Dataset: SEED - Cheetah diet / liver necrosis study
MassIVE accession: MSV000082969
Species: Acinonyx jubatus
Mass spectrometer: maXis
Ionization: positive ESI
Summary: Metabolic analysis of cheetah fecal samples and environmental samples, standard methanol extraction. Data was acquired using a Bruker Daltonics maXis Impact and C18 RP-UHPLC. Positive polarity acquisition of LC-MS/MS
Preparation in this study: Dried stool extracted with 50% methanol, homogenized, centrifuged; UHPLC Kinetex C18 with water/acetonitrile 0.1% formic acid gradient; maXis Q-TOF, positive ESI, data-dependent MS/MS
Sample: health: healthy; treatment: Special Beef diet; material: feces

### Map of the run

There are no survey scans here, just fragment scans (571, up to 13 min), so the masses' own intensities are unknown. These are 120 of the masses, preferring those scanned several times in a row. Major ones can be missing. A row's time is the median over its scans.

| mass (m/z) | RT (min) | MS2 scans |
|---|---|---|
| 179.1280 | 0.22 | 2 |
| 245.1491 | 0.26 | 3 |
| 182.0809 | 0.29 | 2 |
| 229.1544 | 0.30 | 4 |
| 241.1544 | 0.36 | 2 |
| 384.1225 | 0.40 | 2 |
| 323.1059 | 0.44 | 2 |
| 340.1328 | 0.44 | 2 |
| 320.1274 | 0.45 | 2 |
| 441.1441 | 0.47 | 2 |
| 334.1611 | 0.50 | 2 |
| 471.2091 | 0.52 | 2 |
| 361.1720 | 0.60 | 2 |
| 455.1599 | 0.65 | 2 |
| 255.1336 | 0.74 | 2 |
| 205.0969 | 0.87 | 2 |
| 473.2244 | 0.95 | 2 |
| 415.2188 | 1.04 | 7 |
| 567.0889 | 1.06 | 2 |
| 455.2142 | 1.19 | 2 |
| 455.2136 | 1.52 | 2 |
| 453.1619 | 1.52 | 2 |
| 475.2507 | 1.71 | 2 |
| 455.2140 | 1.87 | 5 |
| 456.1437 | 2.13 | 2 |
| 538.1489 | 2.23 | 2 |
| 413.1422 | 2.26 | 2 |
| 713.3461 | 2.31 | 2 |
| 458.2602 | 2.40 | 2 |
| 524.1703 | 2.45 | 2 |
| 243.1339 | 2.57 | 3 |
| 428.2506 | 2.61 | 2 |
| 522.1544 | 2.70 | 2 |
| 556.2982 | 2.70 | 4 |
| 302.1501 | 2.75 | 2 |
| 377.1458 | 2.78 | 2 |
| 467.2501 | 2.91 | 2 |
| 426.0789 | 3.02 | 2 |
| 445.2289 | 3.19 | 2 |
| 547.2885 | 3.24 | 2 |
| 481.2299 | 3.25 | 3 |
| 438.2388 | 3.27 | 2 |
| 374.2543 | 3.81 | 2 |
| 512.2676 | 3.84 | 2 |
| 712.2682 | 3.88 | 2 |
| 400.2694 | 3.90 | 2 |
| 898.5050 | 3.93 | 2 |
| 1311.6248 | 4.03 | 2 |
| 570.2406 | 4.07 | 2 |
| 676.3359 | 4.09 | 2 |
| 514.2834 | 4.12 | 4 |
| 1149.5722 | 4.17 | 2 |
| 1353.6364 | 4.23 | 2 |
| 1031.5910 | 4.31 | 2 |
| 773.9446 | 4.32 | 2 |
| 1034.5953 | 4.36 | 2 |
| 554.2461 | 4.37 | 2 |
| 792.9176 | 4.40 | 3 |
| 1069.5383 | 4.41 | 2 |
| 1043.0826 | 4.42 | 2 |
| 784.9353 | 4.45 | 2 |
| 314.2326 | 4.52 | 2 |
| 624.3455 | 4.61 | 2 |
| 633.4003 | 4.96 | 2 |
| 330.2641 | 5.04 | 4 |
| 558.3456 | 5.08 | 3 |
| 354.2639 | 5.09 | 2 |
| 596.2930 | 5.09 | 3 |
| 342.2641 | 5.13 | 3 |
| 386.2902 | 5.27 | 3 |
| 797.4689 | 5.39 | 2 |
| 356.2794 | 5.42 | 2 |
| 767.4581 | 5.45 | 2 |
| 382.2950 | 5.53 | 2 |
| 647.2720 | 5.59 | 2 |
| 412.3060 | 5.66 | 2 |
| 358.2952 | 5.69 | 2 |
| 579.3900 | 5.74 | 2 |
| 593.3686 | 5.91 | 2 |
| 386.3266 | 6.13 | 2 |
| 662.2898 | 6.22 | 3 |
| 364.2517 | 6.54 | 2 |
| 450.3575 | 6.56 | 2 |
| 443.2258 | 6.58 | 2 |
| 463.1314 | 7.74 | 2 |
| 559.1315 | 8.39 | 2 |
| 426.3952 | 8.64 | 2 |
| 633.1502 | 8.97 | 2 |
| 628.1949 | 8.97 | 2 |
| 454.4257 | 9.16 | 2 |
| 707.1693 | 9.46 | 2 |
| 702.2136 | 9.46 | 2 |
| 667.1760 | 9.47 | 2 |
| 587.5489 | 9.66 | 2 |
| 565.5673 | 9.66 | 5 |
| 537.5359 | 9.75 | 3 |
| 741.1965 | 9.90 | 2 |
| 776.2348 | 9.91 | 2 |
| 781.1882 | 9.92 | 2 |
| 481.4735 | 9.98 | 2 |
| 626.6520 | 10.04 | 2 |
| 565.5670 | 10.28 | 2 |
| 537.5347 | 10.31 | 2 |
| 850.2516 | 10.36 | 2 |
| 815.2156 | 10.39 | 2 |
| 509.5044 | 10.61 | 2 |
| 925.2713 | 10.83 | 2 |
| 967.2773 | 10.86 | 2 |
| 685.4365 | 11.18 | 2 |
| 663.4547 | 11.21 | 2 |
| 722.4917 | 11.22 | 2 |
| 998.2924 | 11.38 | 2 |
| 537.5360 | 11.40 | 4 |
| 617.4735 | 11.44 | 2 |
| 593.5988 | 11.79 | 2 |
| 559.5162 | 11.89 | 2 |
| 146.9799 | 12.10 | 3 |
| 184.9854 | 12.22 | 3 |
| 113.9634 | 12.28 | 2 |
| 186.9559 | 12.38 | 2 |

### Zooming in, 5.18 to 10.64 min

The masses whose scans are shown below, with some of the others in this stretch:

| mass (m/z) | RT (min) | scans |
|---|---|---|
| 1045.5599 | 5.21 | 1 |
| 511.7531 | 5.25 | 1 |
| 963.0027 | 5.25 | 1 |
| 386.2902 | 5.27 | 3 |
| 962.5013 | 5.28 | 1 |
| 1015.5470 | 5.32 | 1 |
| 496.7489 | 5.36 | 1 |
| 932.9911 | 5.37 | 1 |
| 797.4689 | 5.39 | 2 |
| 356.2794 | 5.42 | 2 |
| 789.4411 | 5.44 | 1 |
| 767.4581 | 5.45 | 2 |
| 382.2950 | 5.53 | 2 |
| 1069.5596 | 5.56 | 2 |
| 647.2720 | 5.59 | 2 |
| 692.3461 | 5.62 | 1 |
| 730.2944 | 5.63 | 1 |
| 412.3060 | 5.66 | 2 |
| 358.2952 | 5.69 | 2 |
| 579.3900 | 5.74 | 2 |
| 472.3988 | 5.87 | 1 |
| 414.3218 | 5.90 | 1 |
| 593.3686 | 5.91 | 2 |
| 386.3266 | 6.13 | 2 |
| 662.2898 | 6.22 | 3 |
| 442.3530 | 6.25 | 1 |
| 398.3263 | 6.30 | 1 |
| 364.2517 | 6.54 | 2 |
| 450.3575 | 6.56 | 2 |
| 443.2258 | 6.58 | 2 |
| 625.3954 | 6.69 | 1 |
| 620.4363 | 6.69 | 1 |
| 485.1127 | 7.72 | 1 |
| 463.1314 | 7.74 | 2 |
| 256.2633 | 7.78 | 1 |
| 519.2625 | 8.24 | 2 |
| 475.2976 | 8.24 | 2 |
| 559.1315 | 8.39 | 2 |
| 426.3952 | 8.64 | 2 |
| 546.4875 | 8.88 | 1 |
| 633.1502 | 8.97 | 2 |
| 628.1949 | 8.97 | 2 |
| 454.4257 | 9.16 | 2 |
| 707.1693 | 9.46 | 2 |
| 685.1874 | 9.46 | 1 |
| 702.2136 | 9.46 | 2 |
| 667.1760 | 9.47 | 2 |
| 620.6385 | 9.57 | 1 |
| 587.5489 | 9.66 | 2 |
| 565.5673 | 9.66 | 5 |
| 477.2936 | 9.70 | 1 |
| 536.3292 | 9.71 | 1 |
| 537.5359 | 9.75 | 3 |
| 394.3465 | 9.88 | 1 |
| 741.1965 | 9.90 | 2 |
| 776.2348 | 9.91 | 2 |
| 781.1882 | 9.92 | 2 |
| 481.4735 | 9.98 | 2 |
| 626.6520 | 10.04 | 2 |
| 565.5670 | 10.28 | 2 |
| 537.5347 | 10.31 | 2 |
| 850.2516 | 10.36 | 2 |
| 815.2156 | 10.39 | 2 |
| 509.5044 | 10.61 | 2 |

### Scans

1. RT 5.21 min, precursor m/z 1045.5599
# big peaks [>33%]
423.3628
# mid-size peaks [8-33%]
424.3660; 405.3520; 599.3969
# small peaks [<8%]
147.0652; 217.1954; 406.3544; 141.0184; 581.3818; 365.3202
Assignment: Ion C52H85O21+, likely [M+H]+ of C52H84O21; structure open.
Ranked candidates for C52H84O21 [M+H]+: CC1OC(OC2C(OC3C(OC4CCC5(C)C(CCC6(C)C5CC=C5C7CC(C)(C)CC(OC8OCC(O)C(O)C8O)C7(C)CCC56C)C4(C)CO)OC(C(=O)O)C(O)C3O)OCC(O)C2O)C(O)C(O)C1O 18%; something else 82%
Assigned peaks: m/z 581.3818 C36H53O6+; m/z 423.3628 C30H47O+; m/z 405.3520 C30H45+; m/z 365.3202 C27H41+; m/z 217.1954 C16H25+; m/z 147.0652 C6H11O4+; m/z 141.0184 C6H5O4+

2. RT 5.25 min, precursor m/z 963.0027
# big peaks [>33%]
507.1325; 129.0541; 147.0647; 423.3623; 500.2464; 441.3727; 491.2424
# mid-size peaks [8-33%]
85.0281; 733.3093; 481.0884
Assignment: Low-mass fragments fit 129.0541 C6H9O3+, 85.0281 C4H5O2+.

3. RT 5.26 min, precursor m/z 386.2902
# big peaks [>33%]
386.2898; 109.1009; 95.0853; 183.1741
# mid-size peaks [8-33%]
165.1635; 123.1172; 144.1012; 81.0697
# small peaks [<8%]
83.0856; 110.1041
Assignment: Ion C21H40NO5+, likely [M+H]+ of C21H39NO5; structure open.
Assigned peaks: m/z 386.2898 C21H40NO5+ (precursor); m/z 183.1741 C12H23O+; m/z 165.1635 C12H21+; m/z 144.1012 C7H14NO2+; m/z 123.1172 C9H15+; m/z 109.1009 C8H13+; m/z 95.0853 C7H11+; m/z 83.0856 C6H11+; m/z 81.0697 C6H9+

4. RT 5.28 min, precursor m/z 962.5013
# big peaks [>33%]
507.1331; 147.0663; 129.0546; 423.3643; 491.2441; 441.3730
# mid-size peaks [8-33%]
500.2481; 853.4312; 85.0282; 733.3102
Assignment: Low-mass fragments fit 147.0663 C7H7N4+, 129.0546 C6H9O3+, 85.0282 C4H5O2+.

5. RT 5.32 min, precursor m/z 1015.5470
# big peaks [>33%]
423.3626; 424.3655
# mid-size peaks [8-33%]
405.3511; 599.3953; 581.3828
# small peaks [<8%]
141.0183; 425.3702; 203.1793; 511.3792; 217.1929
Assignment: Ion C51H83O20+, likely [M+H]+ of C51H82O20; structure open.
Assigned peaks: m/z 599.3953 C36H55O7+; m/z 581.3828 C36H53O6+; m/z 511.3792 C33H51O4+; m/z 423.3626 C30H47O+; m/z 405.3511 C30H45+; m/z 203.1793 C15H23+; m/z 141.0183 C6H5O4+

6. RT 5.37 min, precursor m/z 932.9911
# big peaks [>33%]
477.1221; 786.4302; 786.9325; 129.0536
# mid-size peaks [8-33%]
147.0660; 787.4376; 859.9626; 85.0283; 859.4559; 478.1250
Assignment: Losses from the precursor: C6H10O4 to 786.9325. Low-mass fragments fit 147.0660 C7H7N4+, 85.0283 C4H5O2+.

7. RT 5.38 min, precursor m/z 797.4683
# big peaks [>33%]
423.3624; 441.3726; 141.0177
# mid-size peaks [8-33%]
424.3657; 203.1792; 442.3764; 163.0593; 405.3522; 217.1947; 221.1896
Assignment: [M+H]+ of C42H68O14; a weak lead is Soyasaponin III, CC1(C)CC(O)C2(C)CCC3(C)C(=CCC4C5(C)CCC(OC6OC(C(=O)O)C(O)C(O)C6OC6OC(CO)C(O)C(O)C6O)C(C)(CO)C5CCC43C)C2C1 or something close to it.
Assigned peaks: m/z 441.3726 C30H49O2+; m/z 423.3624 C30H47O+; m/z 405.3522 C30H45+; m/z 221.1896 C15H25O+; m/z 217.1947 C16H25+; m/z 203.1792 C15H23+; m/z 163.0593 C6H11O5+; m/z 141.0177 C6H5O4+

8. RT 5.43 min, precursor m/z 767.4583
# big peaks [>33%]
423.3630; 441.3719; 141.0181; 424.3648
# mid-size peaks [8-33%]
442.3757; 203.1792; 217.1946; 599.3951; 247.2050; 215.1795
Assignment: Likely Soyasaponin IV, CC1(C)CC(O)C2(C)CCC3(C)C(=CCC4C5(C)CCC(OC6OC(C(=O)O)C(O)C(O)C6OC6OCC(O)C(O)C6O)C(C)(CO)C5CCC43C)C2C1 or a close isomer (C41H66O13, [M+H]+).
Ranked candidates for C41H66O13 [M+H]+: Soyasaponin IV, CC1(C)CC(O)C2(C)CCC3(C)C(=CCC4C5(C)CCC(OC6OC(C(=O)O)C(O)C(O)C6OC6OCC(O)C(O)C6O)C(C)(CO)C5CCC43C)C2C1 31%; CC1(C)CC(O)C2(C)CCC3(C)C(=CCC4C5(C)CCC(OC6OC(C(=O)O)C(O)C(O)C6OC6OC(CO)C(O)C6O)C(C)(CO)C5CCC43C)C2C1 5%; something else 64%
Assigned peaks: m/z 599.3951 C36H55O7+; m/z 441.3719 C30H49O2+; m/z 423.3630 C30H47O+; m/z 247.2050 C17H27O+; m/z 217.1946 C16H25+; m/z 215.1795 C16H23+; m/z 203.1792 C15H23+; m/z 141.0181 C6H5O4+

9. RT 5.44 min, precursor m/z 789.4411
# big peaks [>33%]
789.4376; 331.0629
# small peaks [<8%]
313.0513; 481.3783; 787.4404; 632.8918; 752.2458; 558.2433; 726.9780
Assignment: Appears at about the same time as scan 8, and the two masses fit one molecule, C41H66O13, as [M+H]+ there and [M+Na]+ here. Likely Soyasaponin IV, CC1(C)CC(O)C2(C)CCC3(C)C(=CCC4C5(C)CCC(OC6OC(C(=O)O)C(O)C(O)C6OC6OCC(O)C(O)C6O)C(C)(CO)C5CCC43C)C2C1 or a close isomer (C41H66O13, [M+Na]+).
Ranked candidates for C41H66O13 [M+Na]+: Soyasaponin IV, CC1(C)CC(O)C2(C)CCC3(C)C(=CCC4C5(C)CCC(OC6OC(C(=O)O)C(O)C(O)C6OC6OCC(O)C(O)C6O)C(C)(CO)C5CCC43C)C2C1 22%; something else 78%
Assigned peaks: m/z 789.4376 C41H66NaO13+ (precursor); m/z 331.0629 C11H16NaO10+

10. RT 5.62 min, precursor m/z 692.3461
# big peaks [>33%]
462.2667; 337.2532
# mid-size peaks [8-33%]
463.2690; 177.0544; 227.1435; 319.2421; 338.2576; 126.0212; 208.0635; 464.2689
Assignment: Ion C36H54NO10S+, likely [M+H]+ of C36H53NO10S; structure open.
Ranked candidates for C36H53NO10S [M+H]+: COc1cc(C=CC(=O)OC2CCC3(C)C(C2)CC(O)C2C3CC(O)C3(C)C(C(C)CCC(=O)NCCS(=O)(=O)O)CCC23)ccc1O (in silico) 17%; something else 83%
Assigned peaks: m/z 462.2667 C26H40NO4S+; m/z 337.2532 C24H33O+; m/z 319.2421 C24H31+; m/z 227.1435 C16H19O+; m/z 208.0635 C7H14NO4S+; m/z 177.0544 C10H9O3+; m/z 126.0212 C2H8NO3S+

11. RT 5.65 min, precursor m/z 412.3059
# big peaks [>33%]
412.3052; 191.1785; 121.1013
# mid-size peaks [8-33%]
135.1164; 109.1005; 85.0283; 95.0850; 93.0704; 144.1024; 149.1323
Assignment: Fragments are those of a acylcarnitine. Mass fits CAR 16:2;O, C23H41NO5, as [M+H]+.
Assigned peaks: m/z 412.3052 C23H42NO5+ (precursor); m/z 191.1785 C14H23+; m/z 149.1323 C11H17+; m/z 144.1024 C7H14NO2+; m/z 135.1164 C10H15+; m/z 121.1013 C9H13+; m/z 109.1005 C8H13+; m/z 95.0850 C7H11+; m/z 93.0704 C7H9+; m/z 85.0283 C4H5O2+

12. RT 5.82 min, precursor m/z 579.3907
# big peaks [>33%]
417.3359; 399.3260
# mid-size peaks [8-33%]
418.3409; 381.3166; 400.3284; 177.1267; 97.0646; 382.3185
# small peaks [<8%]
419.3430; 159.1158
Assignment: Ion C33H55O8+, likely [M+H]+ of C33H54O8; structure open. Likely class: Steroids and steroid derivatives.
Assigned peaks: m/z 417.3359 C27H45O3+; m/z 399.3260 C27H43O2+; m/z 177.1267 C12H17O+; m/z 159.1158 C12H15+; m/z 97.0646 C6H9O+

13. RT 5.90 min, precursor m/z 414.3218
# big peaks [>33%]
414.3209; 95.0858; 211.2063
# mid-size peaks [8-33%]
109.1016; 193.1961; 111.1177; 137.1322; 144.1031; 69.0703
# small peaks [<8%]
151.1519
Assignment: The ion is C23H44NO5+.
Assigned peaks: m/z 414.3209 C23H44NO5+ (precursor); m/z 211.2063 C14H27O+; m/z 137.1322 C10H17+; m/z 111.1177 C8H15+; m/z 109.1016 C8H13+; m/z 95.0858 C7H11+; m/z 69.0703 C5H9+

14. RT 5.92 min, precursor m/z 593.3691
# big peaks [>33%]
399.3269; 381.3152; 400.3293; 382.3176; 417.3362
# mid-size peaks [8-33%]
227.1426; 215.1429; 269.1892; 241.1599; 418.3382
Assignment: Ion C33H53O9+, likely [M+H]+ of C33H52O9; structure open.

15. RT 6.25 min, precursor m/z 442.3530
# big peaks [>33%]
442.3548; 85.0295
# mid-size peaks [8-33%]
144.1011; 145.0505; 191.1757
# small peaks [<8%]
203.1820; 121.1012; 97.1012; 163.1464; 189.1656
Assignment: Fragments are those of a acylcarnitine. Mass fits CAR 18:1;O, C25H47NO5, as [M+H]+.
Assigned peaks: m/z 442.3548 C25H48NO5+ (precursor); m/z 144.1011 C7H14NO2+; m/z 121.1012 C9H13+; m/z 97.1012 C7H13+

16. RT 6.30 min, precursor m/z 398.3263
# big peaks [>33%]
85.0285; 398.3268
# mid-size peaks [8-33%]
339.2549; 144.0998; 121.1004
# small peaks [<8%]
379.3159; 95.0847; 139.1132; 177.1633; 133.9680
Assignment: The ion is C23H44NO4+. Likely class: Fatty Acyls.
Assigned peaks: m/z 398.3268 C23H44NO4+ (precursor); m/z 177.1633 C13H21+; m/z 121.1004 C9H13+; m/z 95.0847 C7H11+; m/z 85.0285 C4H5O2+

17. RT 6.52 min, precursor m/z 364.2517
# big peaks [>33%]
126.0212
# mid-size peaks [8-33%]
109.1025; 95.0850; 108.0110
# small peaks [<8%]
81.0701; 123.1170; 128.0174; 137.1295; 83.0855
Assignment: [M+H]+ of C18H37NO4S; a weak lead is Tau-C16:0, CCCCCCCCCCCCCCCC(=O)NCCS(=O)(=O)O or something close to it.
Assigned peaks: m/z 126.0212 C2H8NO3S+; m/z 123.1170 C9H15+; m/z 108.0110 C2H6NO2S+; m/z 95.0850 C7H11+; m/z 81.0701 C6H9+

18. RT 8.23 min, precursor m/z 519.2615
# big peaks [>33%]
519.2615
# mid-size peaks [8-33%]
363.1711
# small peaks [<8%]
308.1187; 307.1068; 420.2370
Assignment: Tentative composition C32H36N2NaO3+. This ion alone may not settle the call.
Assigned peaks: m/z 519.2615 C32H36N2NaO3+ (precursor); m/z 363.1711 C25H24NaO+; m/z 308.1187 C23H16O+•; m/z 307.1068 C18H15N2O3+

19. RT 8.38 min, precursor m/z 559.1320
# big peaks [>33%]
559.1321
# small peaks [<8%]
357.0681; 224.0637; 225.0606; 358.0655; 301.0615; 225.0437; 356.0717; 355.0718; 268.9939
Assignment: Reads as siloxane background ion. This scan alone may not settle the call.

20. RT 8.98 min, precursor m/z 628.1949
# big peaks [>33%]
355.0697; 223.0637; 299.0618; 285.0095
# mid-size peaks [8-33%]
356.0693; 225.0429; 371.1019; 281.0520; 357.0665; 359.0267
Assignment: Not annotated.

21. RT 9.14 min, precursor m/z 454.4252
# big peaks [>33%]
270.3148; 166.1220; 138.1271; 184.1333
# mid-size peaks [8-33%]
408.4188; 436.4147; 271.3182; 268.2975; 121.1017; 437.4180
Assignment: [M+H]+ of C28H55NO3; a weak lead is 10-(octadecylamino)-10-oxodecanoic acid, CCCCCCCCCCCCCCCCCCNC(=O)CCCCCCCCC(=O)O or something close to it. Likely class: Fatty Acyls.
Assigned peaks: m/z 436.4147 C28H54NO2+ (H2O lost); m/z 408.4188 C27H54NO+ (CH2O2 lost); m/z 270.3148 C18H40N+; m/z 184.1333 C10H18NO2+; m/z 166.1220 C10H16NO+; m/z 138.1271 C9H16N+; m/z 121.1017 C9H13+

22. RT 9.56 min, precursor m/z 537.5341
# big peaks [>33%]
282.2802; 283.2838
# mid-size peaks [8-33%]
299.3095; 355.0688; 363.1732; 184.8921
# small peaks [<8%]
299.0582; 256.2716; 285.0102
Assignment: The ion is C34H69N2O2+.

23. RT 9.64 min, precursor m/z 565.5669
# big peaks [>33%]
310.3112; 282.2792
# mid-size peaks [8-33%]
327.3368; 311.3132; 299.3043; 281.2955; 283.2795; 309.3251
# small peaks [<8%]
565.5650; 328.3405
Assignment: The ion is C36H73N2O2+.

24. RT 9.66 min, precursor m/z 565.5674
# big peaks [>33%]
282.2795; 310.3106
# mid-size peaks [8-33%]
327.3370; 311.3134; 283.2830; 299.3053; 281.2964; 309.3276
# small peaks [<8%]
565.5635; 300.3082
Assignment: Likely N-[2-(hexadecanoylamino)ethyl]octadecanamide, CCCCCCCCCCCCCCCCCC(=O)NCCNC(=O)CCCCCCCCCCCCCCC or a close isomer (C36H72N2O2, [M+H]+). Likely class: Fatty Acyls.
Assigned peaks: m/z 565.5635 C36H73N2O2+ (precursor); m/z 327.3370 C20H43N2O+; m/z 310.3106 C20H40NO+; m/z 299.3053 C18H39N2O+; m/z 282.2795 C18H36NO+

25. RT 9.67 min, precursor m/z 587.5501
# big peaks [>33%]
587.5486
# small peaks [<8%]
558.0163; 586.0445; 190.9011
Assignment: Comes out with scan 24, and together they fit one molecule, C36H72N2O2, as [M+H]+ there and [M+Na]+ here. The ion is then C36H72N2NaO2+.

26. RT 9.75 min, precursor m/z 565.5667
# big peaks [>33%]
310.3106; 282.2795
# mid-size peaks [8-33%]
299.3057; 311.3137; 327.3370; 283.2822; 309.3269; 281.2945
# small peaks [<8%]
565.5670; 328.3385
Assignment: Likely N-[2-(hexadecanoylamino)ethyl]octadecanamide, CCCCCCCCCCCCCCCCCC(=O)NCCNC(=O)CCCCCCCCCCCCCCC or a close isomer (C36H72N2O2, [M+H]+).
Assigned peaks: m/z 565.5670 C36H73N2O2+ (precursor); m/z 327.3370 C20H43N2O+; m/z 310.3106 C20H40NO+; m/z 309.3269 C20H41N2+; m/z 299.3057 C18H39N2O+; m/z 282.2795 C18H36NO+; m/z 281.2945 C18H37N2+

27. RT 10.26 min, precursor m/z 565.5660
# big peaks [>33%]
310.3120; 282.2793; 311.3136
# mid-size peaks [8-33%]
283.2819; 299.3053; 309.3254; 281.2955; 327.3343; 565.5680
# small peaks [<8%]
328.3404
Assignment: Tentative composition C36H73N2O2+. This spectrum alone may not be enough to confirm it.

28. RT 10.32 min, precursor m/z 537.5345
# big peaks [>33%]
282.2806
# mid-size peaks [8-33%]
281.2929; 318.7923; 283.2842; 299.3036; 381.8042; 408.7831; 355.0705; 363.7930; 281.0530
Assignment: The ion is C34H69N2O2+. This scan alone may not settle the call.

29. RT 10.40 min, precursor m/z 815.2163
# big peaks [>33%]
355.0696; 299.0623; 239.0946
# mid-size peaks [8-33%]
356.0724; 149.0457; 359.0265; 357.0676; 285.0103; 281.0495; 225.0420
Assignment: Low-mass fragments fit 149.0457 C6H5N4O+.

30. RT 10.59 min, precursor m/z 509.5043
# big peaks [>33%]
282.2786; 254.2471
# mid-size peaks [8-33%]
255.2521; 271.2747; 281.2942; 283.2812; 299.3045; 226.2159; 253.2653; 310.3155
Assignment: [M+H]+ of C32H64N2O2; a weak lead is N-[2-(tetradecanoylamino)ethyl]hexadecanamide, CCCCCCCCCCCCCCCC(=O)NCCNC(=O)CCCCCCCCCCCCC or something close to it.
Assigned peaks: m/z 299.3045 C18H39N2O+; m/z 282.2786 C18H36NO+; m/z 281.2942 C18H37N2+; m/z 271.2747 C16H35N2O+; m/z 254.2471 C16H32NO+; m/z 226.2159 C14H28NO+

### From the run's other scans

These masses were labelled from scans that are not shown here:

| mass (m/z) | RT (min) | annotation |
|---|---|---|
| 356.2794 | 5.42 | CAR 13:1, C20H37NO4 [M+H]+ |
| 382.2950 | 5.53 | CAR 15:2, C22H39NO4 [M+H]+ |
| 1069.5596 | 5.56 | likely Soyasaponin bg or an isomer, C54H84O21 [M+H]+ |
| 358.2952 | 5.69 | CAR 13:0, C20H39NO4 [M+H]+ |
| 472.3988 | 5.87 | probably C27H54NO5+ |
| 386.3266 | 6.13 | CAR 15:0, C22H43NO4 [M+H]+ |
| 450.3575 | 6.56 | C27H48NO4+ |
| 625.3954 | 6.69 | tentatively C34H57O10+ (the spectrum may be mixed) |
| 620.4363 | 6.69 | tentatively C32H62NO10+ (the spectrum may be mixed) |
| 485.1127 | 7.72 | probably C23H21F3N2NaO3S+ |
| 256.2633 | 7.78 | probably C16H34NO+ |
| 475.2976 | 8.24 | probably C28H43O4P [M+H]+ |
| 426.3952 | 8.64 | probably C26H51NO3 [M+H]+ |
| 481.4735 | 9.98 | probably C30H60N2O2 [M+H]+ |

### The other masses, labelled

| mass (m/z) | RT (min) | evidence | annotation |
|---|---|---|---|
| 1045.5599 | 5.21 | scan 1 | probably C52H84O21 [M+H]+ |
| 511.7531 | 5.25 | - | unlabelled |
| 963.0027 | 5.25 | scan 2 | unlabelled |
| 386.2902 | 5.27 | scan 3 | probably C21H39NO5 [M+H]+ |
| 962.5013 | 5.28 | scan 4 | unlabelled |
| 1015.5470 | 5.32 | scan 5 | probably C51H82O20 [M+H]+ |
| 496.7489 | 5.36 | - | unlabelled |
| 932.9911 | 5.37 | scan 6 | unlabelled |
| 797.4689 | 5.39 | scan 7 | tentatively Soyasaponin III or an isomer, C42H68O14 [M+H]+ |
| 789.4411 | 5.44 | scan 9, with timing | probably [M+Na]+ of the molecule that gives 767.4581 (likely Soyasaponin IV or an isomer) |
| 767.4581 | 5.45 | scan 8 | likely Soyasaponin IV or an isomer, C41H66O13 [M+H]+ |
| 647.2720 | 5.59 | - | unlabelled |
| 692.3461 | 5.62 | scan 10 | probably C36H53NO10S [M+H]+ |
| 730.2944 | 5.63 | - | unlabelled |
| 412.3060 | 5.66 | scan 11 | CAR 16:2;O, C23H41NO5 [M+H]+ |
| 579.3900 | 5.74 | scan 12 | probably C33H54O8 [M+H]+ |
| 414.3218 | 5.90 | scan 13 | C23H44NO5+ |
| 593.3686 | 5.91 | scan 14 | probably C33H52O9 [M+H]+ |
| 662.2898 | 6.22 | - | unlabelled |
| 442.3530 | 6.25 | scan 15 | CAR 18:1;O, C25H47NO5 [M+H]+ |
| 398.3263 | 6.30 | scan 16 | C23H44NO4+ |
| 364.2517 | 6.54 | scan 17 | tentatively Tau-C16:0 or an isomer, C18H37NO4S [M+H]+ |
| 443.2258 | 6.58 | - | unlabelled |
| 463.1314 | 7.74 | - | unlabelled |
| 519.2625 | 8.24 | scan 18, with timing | tentatively C32H36N2NaO3+, though it may just be [M+2Na-H]+ of the molecule that gives 475.2976 (C28H43O4P) |
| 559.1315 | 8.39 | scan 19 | probably a siloxane background ion |
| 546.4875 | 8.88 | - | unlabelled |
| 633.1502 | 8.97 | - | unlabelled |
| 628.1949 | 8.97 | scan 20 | unlabelled |
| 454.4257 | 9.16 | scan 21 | tentatively 10-(octadecylamino)-10-oxodecanoic acid or an isomer, C28H55NO3 [M+H]+, usually a lab contaminant |
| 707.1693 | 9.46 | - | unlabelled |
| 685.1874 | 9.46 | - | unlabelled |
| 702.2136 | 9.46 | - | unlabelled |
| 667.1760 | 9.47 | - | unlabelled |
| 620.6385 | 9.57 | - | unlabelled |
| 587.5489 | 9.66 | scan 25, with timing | probably [M+Na]+ of the molecule that gives 565.5673 (likely N-[2-(hexadecanoylamino)ethyl]octadecanamide or an isomer), usually a lab contaminant |
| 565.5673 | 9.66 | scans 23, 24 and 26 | likely N-[2-(hexadecanoylamino)ethyl]octadecanamide or an isomer, C36H72N2O2 [M+H]+, usually a lab contaminant |
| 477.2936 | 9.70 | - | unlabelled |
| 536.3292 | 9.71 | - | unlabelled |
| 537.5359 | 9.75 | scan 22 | probably C34H69N2O2+ |
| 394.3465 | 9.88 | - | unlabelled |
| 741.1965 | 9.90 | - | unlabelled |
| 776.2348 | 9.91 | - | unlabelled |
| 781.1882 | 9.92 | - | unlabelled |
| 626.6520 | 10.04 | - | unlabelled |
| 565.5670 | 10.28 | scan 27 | tentatively C36H73N2O2+ |
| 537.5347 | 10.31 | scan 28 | probably C34H69N2O2+ |
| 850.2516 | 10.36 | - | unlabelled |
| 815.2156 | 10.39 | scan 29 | unlabelled |
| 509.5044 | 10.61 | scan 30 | tentatively N-[2-(tetradecanoylamino)ethyl]hexadecanamide or an isomer, C32H64N2O2 [M+H]+, usually a lab contaminant |

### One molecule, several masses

- At 5.45 min, 2 masses probably come from one molecule, likely Soyasaponin IV or an isomer (C41H66O13): 767.4581 [M+H]+ and 789.4411 [M+Na]+.
- At 9.66 min, 2 masses probably come from one molecule, likely N-[2-(hexadecanoylamino)ethyl]octadecanamide or an isomer (C36H72N2O2), usually a lab contaminant: 565.5673 [M+H]+ and 587.5489 [M+Na]+.